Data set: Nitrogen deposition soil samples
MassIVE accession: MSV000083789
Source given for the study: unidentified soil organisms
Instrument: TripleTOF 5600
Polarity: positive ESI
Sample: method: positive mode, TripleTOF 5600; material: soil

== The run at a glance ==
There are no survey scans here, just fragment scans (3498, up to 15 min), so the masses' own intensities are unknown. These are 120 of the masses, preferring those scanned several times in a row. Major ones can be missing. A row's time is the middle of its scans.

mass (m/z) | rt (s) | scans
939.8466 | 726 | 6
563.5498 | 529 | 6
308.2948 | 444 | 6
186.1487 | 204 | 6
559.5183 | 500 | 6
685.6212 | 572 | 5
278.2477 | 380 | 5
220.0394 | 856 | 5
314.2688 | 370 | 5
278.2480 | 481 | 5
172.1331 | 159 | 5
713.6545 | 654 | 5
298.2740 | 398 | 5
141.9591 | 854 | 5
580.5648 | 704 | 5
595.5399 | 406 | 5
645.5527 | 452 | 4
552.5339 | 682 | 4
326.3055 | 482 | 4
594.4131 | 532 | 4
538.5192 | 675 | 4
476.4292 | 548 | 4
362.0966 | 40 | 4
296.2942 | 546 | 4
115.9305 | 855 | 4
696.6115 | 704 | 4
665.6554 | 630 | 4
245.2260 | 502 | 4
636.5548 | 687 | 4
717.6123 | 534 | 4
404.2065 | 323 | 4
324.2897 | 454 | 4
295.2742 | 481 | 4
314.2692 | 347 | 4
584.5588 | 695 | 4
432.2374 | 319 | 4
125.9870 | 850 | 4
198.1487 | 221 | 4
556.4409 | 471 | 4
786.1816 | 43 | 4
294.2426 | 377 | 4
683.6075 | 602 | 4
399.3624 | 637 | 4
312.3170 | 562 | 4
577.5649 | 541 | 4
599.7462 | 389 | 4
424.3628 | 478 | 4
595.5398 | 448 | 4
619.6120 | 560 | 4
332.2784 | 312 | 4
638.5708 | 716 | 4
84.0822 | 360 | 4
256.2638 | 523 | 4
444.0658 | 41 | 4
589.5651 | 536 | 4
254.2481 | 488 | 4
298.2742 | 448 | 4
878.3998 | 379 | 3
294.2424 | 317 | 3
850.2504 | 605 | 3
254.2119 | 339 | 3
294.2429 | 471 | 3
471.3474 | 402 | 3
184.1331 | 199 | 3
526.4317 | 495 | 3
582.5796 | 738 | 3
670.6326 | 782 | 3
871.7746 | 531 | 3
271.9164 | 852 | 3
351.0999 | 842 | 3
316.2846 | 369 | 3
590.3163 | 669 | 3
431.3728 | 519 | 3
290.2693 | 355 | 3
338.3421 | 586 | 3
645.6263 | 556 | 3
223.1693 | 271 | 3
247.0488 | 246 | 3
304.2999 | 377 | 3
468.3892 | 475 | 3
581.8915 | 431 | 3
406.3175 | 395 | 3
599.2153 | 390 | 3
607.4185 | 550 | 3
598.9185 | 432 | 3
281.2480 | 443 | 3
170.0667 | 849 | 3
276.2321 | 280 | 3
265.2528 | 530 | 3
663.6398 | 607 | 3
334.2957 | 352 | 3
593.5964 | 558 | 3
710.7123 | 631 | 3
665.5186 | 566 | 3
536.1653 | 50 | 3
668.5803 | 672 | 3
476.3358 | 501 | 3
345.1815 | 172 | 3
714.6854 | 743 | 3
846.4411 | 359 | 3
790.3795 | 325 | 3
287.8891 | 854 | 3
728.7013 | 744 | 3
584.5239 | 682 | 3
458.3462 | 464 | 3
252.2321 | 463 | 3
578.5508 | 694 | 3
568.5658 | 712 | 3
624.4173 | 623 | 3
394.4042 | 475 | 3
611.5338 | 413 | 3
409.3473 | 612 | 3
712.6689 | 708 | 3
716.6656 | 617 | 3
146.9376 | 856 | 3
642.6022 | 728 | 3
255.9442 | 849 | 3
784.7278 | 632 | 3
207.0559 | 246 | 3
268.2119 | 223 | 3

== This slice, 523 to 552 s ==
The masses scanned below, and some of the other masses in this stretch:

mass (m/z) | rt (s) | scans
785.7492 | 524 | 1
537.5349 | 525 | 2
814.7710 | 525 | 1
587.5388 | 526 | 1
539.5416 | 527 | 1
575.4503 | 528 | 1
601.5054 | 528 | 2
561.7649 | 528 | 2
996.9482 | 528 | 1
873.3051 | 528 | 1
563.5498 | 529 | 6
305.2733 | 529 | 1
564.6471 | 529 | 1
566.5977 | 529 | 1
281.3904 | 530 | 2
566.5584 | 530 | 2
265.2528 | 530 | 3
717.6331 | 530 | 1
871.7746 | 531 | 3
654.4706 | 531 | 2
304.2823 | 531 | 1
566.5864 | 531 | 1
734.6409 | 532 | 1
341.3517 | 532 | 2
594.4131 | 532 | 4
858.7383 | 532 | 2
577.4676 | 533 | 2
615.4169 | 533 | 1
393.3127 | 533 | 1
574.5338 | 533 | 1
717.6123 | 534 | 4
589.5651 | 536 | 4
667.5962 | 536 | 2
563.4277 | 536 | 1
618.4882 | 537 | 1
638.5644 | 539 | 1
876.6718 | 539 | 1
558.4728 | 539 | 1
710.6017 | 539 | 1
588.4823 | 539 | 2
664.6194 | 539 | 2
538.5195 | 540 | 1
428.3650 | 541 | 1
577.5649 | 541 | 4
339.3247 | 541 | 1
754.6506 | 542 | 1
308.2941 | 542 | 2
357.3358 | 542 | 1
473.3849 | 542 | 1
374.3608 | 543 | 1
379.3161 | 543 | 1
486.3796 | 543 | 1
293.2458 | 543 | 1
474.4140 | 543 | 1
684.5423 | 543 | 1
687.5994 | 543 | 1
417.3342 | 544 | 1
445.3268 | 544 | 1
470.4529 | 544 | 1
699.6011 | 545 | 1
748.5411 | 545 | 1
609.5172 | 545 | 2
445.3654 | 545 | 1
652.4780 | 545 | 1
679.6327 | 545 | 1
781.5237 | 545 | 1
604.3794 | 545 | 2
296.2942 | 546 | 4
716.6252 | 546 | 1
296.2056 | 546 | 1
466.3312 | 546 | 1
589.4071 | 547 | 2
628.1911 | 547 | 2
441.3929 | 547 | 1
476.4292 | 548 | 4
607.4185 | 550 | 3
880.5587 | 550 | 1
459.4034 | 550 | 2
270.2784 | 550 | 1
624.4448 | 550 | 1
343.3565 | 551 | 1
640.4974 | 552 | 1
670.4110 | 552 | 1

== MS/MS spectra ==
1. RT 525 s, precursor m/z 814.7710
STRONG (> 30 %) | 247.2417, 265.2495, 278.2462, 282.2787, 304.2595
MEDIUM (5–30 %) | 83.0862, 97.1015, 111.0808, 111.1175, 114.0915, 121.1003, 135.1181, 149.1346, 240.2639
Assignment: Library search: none. Formula: undetermined. By mass alone: 135.1181 C10H15+, 111.1175 C8H15+, 97.1015 C7H13+, 83.0862 C6H11+.

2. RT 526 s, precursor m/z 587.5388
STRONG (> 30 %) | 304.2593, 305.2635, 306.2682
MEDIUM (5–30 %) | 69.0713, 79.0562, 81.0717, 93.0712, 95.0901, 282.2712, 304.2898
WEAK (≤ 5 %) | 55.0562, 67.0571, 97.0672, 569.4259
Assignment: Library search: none. Formula: undetermined. By mass alone: 93.0712 C7H9+, 69.0713 C5H9+.

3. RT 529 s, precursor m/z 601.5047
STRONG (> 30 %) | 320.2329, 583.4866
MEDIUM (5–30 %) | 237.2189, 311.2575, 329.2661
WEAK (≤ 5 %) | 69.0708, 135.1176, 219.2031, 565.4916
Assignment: Composition C36H70KN2O2+; not identified further. This ion alone may not settle the call.
Assigned peaks:
320.2329 = C18H35KNO+

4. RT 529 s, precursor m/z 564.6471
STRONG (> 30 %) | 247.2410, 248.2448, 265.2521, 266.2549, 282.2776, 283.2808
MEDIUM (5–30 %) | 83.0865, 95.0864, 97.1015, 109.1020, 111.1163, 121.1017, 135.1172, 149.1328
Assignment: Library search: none. Formula: undetermined. By mass alone: 149.1328 C11H17+, 135.1172 C10H15+, 121.1017 C9H13+, 111.1163 C8H15+, 109.1020 C8H13+, 97.1015 C7H13+, 95.0864 C7H11+, 83.0865 C6H11+.

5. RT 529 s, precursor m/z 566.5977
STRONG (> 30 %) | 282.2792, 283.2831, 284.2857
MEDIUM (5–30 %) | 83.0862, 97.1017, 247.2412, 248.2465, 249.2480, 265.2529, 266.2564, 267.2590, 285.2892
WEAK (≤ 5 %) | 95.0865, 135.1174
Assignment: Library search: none. Formula: undetermined. By mass alone: 97.1017 C7H13+, 83.0862 C6H11+.

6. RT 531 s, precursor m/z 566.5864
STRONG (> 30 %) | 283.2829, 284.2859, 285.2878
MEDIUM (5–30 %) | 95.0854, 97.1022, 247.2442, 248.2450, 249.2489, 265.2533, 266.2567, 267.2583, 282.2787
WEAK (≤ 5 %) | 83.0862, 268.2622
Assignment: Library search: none. Formula: undetermined. By mass alone: 97.1022 C7H13+, 95.0854 C7H11+.

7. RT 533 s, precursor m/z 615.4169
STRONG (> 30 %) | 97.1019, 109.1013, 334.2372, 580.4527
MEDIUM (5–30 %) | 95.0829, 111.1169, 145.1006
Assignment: Tentative composition C32H64KO8+. This ion alone may not settle the call.
Assigned peaks:
97.1019 = C7H13+
109.1013 = C8H13+
111.1169 = C8H15+
145.1006 = C11H13+

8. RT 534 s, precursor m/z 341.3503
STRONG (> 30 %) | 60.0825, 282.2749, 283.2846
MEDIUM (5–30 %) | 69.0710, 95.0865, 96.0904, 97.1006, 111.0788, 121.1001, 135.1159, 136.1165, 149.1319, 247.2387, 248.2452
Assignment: Composition C21H45N2O+; not identified further. A better scan would help confirm this. Some main peaks are unassigned, so the spectrum may be mixed.

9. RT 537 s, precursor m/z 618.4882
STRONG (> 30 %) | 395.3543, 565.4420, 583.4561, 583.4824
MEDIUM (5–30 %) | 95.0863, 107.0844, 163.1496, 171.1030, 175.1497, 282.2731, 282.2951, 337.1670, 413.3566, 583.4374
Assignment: Tentative composition C34H68NO8+. This ion alone may not settle the call.
Assigned peaks:
95.0863 = C7H11+
107.0844 = C8H11+
163.1496 = C12H19+
171.1030 = C9H15O3+
175.1497 = C13H19+
395.3543 = C25H47O3+
565.4420 = C34H61O6+ (2 H2O + NH3 lost)
583.4561 = C34H63O7+ (H2O + NH3 lost)

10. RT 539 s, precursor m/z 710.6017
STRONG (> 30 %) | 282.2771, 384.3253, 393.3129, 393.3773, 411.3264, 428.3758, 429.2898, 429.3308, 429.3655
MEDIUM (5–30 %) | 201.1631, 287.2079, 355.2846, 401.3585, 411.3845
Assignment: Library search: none. Formula: undetermined.

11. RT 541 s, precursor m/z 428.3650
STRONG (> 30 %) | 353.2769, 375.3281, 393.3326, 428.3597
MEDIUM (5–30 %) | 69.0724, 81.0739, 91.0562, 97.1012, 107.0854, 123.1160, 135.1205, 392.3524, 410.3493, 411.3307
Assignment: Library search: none. Formula: undetermined. By mass alone: 107.0854 C8H11+, 97.1012 C7H13+.

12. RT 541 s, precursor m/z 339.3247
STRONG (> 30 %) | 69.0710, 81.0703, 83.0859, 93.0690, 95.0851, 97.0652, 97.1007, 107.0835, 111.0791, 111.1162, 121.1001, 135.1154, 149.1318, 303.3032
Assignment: Composition C22H43O2+; not identified further.
Assigned peaks:
69.0710 = C5H9+
81.0703 = C6H9+
83.0859 = C6H11+
93.0690 = C7H9+
95.0851 = C7H11+
97.0652 = C6H9O+
97.1007 = C7H13+
111.0791 = C7H11O+
111.1162 = C8H15+
121.1001 = C9H13+
135.1154 = C10H15+
149.1318 = C11H17+
303.3032 = C22H39+ (2 H2O lost)

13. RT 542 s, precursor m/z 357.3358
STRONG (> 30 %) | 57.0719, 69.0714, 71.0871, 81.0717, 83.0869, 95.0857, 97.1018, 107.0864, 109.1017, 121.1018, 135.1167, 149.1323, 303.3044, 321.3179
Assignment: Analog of 16-hydroxypalmitic acid (O=C(O)CCCCCCCCCCCCCCCO); mass difference +84.0939, +C6H12. 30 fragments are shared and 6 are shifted. So [M+H]+ of C22H44O3. Probably C6H12 more (longer chain); the site is not known. The link is tentative.
Assigned peaks:
83.0869 = C6H11+
95.0857 = C7H11+
97.1018 = C7H13+
107.0864 = C8H11+
109.1017 = C8H13+
121.1018 = C9H13+
135.1167 = C10H15+
149.1323 = C11H17+
303.3044 = C22H39+ (3 H2O lost)
321.3179 = C22H41O+ (2 H2O lost)

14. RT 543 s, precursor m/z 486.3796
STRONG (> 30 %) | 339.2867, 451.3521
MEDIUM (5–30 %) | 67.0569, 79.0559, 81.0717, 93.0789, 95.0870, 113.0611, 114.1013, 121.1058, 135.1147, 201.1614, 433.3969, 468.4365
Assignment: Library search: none. Formula: undetermined. By mass alone: 114.1013 C5H12N3+, 113.0611 C6H9O2+, 95.0870 C7H11+.

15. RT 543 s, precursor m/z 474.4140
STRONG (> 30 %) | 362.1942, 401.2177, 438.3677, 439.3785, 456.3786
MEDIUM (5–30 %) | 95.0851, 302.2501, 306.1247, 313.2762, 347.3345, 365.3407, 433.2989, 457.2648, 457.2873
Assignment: Tentative composition C27H56NO5+.
Assigned peaks:
95.0851 = C7H11+
313.2762 = C19H37O3+
365.3407 = C24H45O2+
439.3785 = C27H51O4+ (H2O + NH3 lost)

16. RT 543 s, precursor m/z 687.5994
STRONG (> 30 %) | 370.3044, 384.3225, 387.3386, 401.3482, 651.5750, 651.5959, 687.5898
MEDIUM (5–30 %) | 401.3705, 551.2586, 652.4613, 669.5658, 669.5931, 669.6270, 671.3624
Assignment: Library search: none. Formula: undetermined. Losses from the precursor: H2O to 669.5931, 2 H2O to 651.5750.

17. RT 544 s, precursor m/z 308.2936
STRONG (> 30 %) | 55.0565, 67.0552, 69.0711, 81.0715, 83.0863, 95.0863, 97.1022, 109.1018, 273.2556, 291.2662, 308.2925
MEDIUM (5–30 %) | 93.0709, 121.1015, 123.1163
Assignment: C20H38NO+; most likely C20H37NO as [M+H]+. No structure assigned.
Assigned peaks:
67.0552 = C5H7+
69.0711 = C5H9+
83.0863 = C6H11+
93.0709 = C7H9+
95.0863 = C7H11+
97.1022 = C7H13+
109.1018 = C8H13+
121.1015 = C9H13+
123.1163 = C9H15+
273.2556 = C20H33+ (H2O + NH3 lost)
291.2662 = C20H35O+ (NH3 lost)
308.2925 = C20H38NO+ (precursor)

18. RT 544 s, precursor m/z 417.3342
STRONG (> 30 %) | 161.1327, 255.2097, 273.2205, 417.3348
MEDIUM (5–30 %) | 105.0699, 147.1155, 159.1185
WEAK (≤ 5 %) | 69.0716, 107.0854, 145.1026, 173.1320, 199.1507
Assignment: C27H44O3, seen as [M+H]+. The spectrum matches Tigogenin, CC1CCC2(OC1)OC1CC3C4CCC5CC(O)CCC5(C)C4CCC3(C)C1C2C (MSI level 2). Compound class: Lipids and lipid-like molecules / Prenol lipids.
Assigned peaks:
105.0699 = C8H9+
107.0854 = C8H11+
145.1026 = C11H13+
147.1155 = C11H15+
161.1327 = C12H17+
173.1320 = C13H17+
255.2097 = C19H27+
273.2205 = C19H29O+
417.3348 = C27H45O3+ (precursor)

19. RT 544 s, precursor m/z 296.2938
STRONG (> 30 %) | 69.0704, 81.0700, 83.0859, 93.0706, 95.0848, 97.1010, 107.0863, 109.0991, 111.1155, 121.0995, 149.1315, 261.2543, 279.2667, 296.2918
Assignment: Composition C19H38NO+; not identified further. Class: Fatty Acyls.
Assigned peaks:
69.0704 = C5H9+
81.0700 = C6H9+
83.0859 = C6H11+
93.0706 = C7H9+
95.0848 = C7H11+
97.1010 = C7H13+
107.0863 = C8H11+
111.1155 = C8H15+
149.1315 = C11H17+
279.2667 = C19H35O+ (NH3 lost)
296.2918 = C19H38NO+ (precursor)

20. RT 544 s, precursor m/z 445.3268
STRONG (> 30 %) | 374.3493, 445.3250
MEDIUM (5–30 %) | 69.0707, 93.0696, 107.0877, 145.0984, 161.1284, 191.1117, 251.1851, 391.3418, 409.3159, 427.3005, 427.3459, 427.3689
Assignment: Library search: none. Formula: undetermined. By mass alone: 69.0707 C5H9+.

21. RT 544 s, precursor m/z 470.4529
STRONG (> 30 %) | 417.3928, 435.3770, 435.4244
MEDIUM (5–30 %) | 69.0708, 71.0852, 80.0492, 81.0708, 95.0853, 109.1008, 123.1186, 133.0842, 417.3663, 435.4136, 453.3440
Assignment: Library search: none. Formula: undetermined. Losses from the precursor: H2O + NH3 to 435.4136. By mass alone: 81.0708 C6H9+, 71.0852 C5H11+, 69.0708 C5H9+.

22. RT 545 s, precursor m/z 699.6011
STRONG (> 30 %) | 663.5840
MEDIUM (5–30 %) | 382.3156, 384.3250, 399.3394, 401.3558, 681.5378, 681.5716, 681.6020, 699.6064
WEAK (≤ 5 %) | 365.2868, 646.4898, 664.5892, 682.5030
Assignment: Tentative composition C44H79N2O4+. This ion alone may not settle the call.
Assigned peaks:
365.2868 = C26H37O+
384.3250 = C26H42NO+
399.3394 = C26H43N2O+
401.3558 = C26H45N2O+
663.5840 = C44H75N2O2+ (2 H2O lost)
699.6064 = C44H79N2O4+ (precursor)

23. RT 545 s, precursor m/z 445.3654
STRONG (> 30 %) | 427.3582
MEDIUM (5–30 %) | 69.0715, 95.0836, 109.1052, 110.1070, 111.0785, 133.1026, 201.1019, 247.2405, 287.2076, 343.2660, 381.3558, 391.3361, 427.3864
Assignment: Tentative composition C29H49O3+. This ion alone may not settle the call.
Assigned peaks:
133.1026 = C10H13+
247.2405 = C18H31+
343.2660 = C23H35O2+
391.3361 = C29H43+ (3 H2O lost)
427.3582 = C29H47O2+ (H2O lost)

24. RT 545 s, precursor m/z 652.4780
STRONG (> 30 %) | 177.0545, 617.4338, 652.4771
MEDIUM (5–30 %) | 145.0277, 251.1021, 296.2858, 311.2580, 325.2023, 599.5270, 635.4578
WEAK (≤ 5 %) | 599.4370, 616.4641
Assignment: Composition C37H66NO8+; not identified further.

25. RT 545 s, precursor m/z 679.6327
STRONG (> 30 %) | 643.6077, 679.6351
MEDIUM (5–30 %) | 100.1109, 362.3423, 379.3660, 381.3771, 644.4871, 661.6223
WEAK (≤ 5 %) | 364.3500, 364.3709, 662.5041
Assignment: C42H83N2O4+ fits the precursor's mass; [M+H]+ of C42H82N2O4. Structure not assigned.
Assigned peaks:
100.1109 = C6H14N+
362.3423 = C24H44NO+
379.3660 = C24H47N2O+
643.6077 = C42H79N2O2+ (2 H2O lost)
661.6223 = C42H81N2O3+ (H2O lost)
679.6351 = C42H83N2O4+ (precursor)

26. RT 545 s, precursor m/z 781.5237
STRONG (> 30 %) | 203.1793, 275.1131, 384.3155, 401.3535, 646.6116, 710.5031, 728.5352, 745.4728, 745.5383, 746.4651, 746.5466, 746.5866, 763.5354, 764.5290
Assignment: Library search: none. Formula: undetermined.

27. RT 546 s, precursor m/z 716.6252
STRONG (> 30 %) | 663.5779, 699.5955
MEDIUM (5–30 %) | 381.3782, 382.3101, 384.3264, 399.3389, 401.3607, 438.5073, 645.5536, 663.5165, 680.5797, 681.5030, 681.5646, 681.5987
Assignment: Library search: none. Ranked ion formulas (unconfirmed): C44H82N3O4+ 0.16. Losses from the precursor: NH3 to 699.5955.

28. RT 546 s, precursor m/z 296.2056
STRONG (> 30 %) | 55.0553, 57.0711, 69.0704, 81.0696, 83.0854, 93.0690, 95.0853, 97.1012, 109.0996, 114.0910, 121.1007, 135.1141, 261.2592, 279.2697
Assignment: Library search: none. Ranked ion formulas (unconfirmed): C13H30NO6+ 0.27. By mass alone: 97.1012 C7H13+, 83.0854 C6H11+, 69.0704 C5H9+, 57.0711 C4H9+, 55.0553 C4H7+.

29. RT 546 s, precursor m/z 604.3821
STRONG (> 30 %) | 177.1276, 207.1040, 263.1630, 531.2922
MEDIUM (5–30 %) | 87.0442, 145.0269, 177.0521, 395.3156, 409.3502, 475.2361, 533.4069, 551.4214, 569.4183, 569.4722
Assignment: Composition C34H54NO8+; not identified further. Class: Benzene and substituted derivatives.
Assigned peaks:
87.0442 = C4H7O2+
145.0269 = C9H5O2+
177.1276 = C12H17O+
263.1630 = C16H23O3+
395.3156 = C24H43O4+
475.2361 = C26H35O8+
531.2922 = C30H43O8+ (C4H11N lost)

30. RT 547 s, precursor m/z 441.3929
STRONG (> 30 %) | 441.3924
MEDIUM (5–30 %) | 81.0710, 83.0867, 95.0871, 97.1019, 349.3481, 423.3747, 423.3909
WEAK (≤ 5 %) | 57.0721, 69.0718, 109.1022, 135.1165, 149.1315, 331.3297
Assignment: Composition C27H53O4+; not identified further. Class: Glycerolipids.
Assigned peaks:
81.0710 = C6H9+
83.0867 = C6H11+
97.1019 = C7H13+
109.1022 = C8H13+
135.1165 = C10H15+
149.1315 = C11H17+
349.3481 = C24H45O+ (C3H8O3 lost)
441.3924 = C27H53O4+ (precursor)

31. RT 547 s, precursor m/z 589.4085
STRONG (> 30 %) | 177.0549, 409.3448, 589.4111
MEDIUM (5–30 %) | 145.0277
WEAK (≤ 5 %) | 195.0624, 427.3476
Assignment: Composition C35H57O7+; not identified further. This ion alone may not settle the call.
Assigned peaks:
145.0277 = C9H5O2+
177.0549 = C10H9O3+
409.3448 = C29H45O+
589.4111 = C35H57O7+ (precursor)

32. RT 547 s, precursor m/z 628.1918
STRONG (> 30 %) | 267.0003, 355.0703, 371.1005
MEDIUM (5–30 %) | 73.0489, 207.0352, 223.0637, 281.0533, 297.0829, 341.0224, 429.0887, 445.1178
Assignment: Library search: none. Formula: undetermined.

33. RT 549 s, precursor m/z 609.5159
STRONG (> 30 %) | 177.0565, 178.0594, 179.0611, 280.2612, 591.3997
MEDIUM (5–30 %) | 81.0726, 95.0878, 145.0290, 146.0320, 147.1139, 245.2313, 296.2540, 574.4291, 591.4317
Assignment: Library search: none. Formula: undetermined.

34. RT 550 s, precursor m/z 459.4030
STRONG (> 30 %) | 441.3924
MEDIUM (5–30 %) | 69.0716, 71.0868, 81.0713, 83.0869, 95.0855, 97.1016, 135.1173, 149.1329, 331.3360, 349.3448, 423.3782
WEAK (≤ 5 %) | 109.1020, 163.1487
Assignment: Probably MG 24:0;O, C27H54O5, as [M+H]+.
Assigned peaks:
71.0868 = C5H11+
81.0713 = C6H9+
83.0869 = C6H11+
95.0855 = C7H11+
97.1016 = C7H13+
109.1020 = C8H13+
135.1173 = C10H15+
149.1329 = C11H17+
163.1487 = C12H19+
331.3360 = C24H43+
349.3448 = C24H45O+
441.3924 = C27H53O4+ (H2O lost)

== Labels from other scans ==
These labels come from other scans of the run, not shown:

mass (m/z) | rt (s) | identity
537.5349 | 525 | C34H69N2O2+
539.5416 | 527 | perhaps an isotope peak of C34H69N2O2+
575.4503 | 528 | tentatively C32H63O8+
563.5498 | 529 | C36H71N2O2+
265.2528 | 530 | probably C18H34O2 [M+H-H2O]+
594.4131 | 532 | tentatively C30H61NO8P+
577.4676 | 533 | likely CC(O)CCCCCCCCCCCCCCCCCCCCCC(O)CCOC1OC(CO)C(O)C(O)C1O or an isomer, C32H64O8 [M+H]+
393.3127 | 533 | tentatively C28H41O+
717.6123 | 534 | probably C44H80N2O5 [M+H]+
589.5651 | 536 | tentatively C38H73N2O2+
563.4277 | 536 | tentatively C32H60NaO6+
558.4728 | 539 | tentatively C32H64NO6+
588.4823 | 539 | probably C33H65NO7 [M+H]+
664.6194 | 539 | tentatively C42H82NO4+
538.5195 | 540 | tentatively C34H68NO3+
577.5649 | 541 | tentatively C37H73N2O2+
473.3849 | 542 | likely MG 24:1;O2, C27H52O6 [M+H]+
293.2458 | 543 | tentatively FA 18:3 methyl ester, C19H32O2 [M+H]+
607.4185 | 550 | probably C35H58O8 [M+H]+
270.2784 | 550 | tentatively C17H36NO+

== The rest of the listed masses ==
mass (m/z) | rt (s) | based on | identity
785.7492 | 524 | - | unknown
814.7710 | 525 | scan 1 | unknown
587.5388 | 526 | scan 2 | unknown
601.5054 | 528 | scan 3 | probably C36H70KN2O2+
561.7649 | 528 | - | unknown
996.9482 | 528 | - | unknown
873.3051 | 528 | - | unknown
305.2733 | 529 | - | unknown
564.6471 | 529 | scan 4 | unknown
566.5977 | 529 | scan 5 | unknown
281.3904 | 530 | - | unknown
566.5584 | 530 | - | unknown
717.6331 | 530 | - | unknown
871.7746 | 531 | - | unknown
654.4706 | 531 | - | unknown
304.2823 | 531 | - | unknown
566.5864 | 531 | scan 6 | unknown
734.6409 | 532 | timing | probably [M+NH4]+ of the molecule that gives 717.6123 (C44H80N2O5)
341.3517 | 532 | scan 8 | probably C21H45N2O+ (the spectrum may be mixed)
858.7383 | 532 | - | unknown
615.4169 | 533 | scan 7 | tentatively C32H64KO8+
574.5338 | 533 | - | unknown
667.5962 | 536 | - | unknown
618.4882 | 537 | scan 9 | tentatively C34H68NO8+
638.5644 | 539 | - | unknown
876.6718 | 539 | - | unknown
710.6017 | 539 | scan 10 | unknown
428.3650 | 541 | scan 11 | unknown
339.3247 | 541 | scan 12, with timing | probably [M+H-H2O]+ of the molecule that gives 357.3358 (C22H44O3)
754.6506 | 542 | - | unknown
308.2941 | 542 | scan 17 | probably C20H37NO [M+H]+
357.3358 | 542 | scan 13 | probably C22H44O3 [M+H]+
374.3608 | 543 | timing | probably [M+NH4]+ of the molecule that gives 357.3358 (C22H44O3)
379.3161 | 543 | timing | probably [M+Na]+ of the molecule that gives 357.3358 (C22H44O3)
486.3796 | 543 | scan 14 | unknown
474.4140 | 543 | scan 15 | tentatively C27H56NO5+
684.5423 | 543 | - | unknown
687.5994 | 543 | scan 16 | unknown
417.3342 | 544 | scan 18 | putatively Tigogenin, C27H44O3 [M+H]+
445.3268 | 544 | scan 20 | unknown
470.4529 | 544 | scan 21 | unknown
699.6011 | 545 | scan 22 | tentatively C44H79N2O4+
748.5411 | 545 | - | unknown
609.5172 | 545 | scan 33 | unknown
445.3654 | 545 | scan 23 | tentatively C29H49O3+
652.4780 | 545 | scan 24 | probably C37H66NO8+
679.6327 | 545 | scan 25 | probably C42H82N2O4 [M+H]+
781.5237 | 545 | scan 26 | unknown
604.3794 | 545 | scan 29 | C34H54NO8+
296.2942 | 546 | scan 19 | C19H38NO+
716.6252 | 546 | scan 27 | unknown
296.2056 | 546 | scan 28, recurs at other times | unknown (perhaps background, or a peak's tail)
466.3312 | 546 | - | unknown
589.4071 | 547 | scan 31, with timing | probably [M+H-H2O]+ of the molecule that gives 607.4185 (C35H58O8)
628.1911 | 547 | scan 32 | unknown
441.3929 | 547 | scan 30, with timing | probably [M+H-H2O]+ of the molecule that gives 459.4034 (likely MG 24:0;O)
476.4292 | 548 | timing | probably [M+NH4]+ of the molecule that gives 459.4034 (likely MG 24:0;O)
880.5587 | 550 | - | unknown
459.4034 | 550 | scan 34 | likely MG 24:0;O, C27H54O5 [M+H]+
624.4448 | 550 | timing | probably [M+NH4]+ of the molecule that gives 607.4185 (C35H58O8)
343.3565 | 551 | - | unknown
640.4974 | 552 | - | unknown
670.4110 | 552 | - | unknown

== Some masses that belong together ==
- At 534 s, 2 masses probably come from one molecule, C44H80N2O5: 717.6123 [M+H]+ and 734.6409 [M+NH4]+.
- At 542 s, 4 masses probably come from one molecule, C22H44O3: 357.3358 [M+H]+, 379.3161 [M+Na]+, 374.3608 [M+NH4]+ and 339.3247 [M+H-H2O]+.
- At 550 s, 3 masses probably come from one molecule, C35H58O8: 607.4185 [M+H]+, 624.4448 [M+NH4]+ and 589.4071 [M+H-H2O]+.
- At 550 s, 3 masses probably come from one molecule, likely MG 24:0;O (C27H54O5): 459.4034 [M+H]+, 476.4292 [M+NH4]+ and 441.3929 [M+H-H2O]+.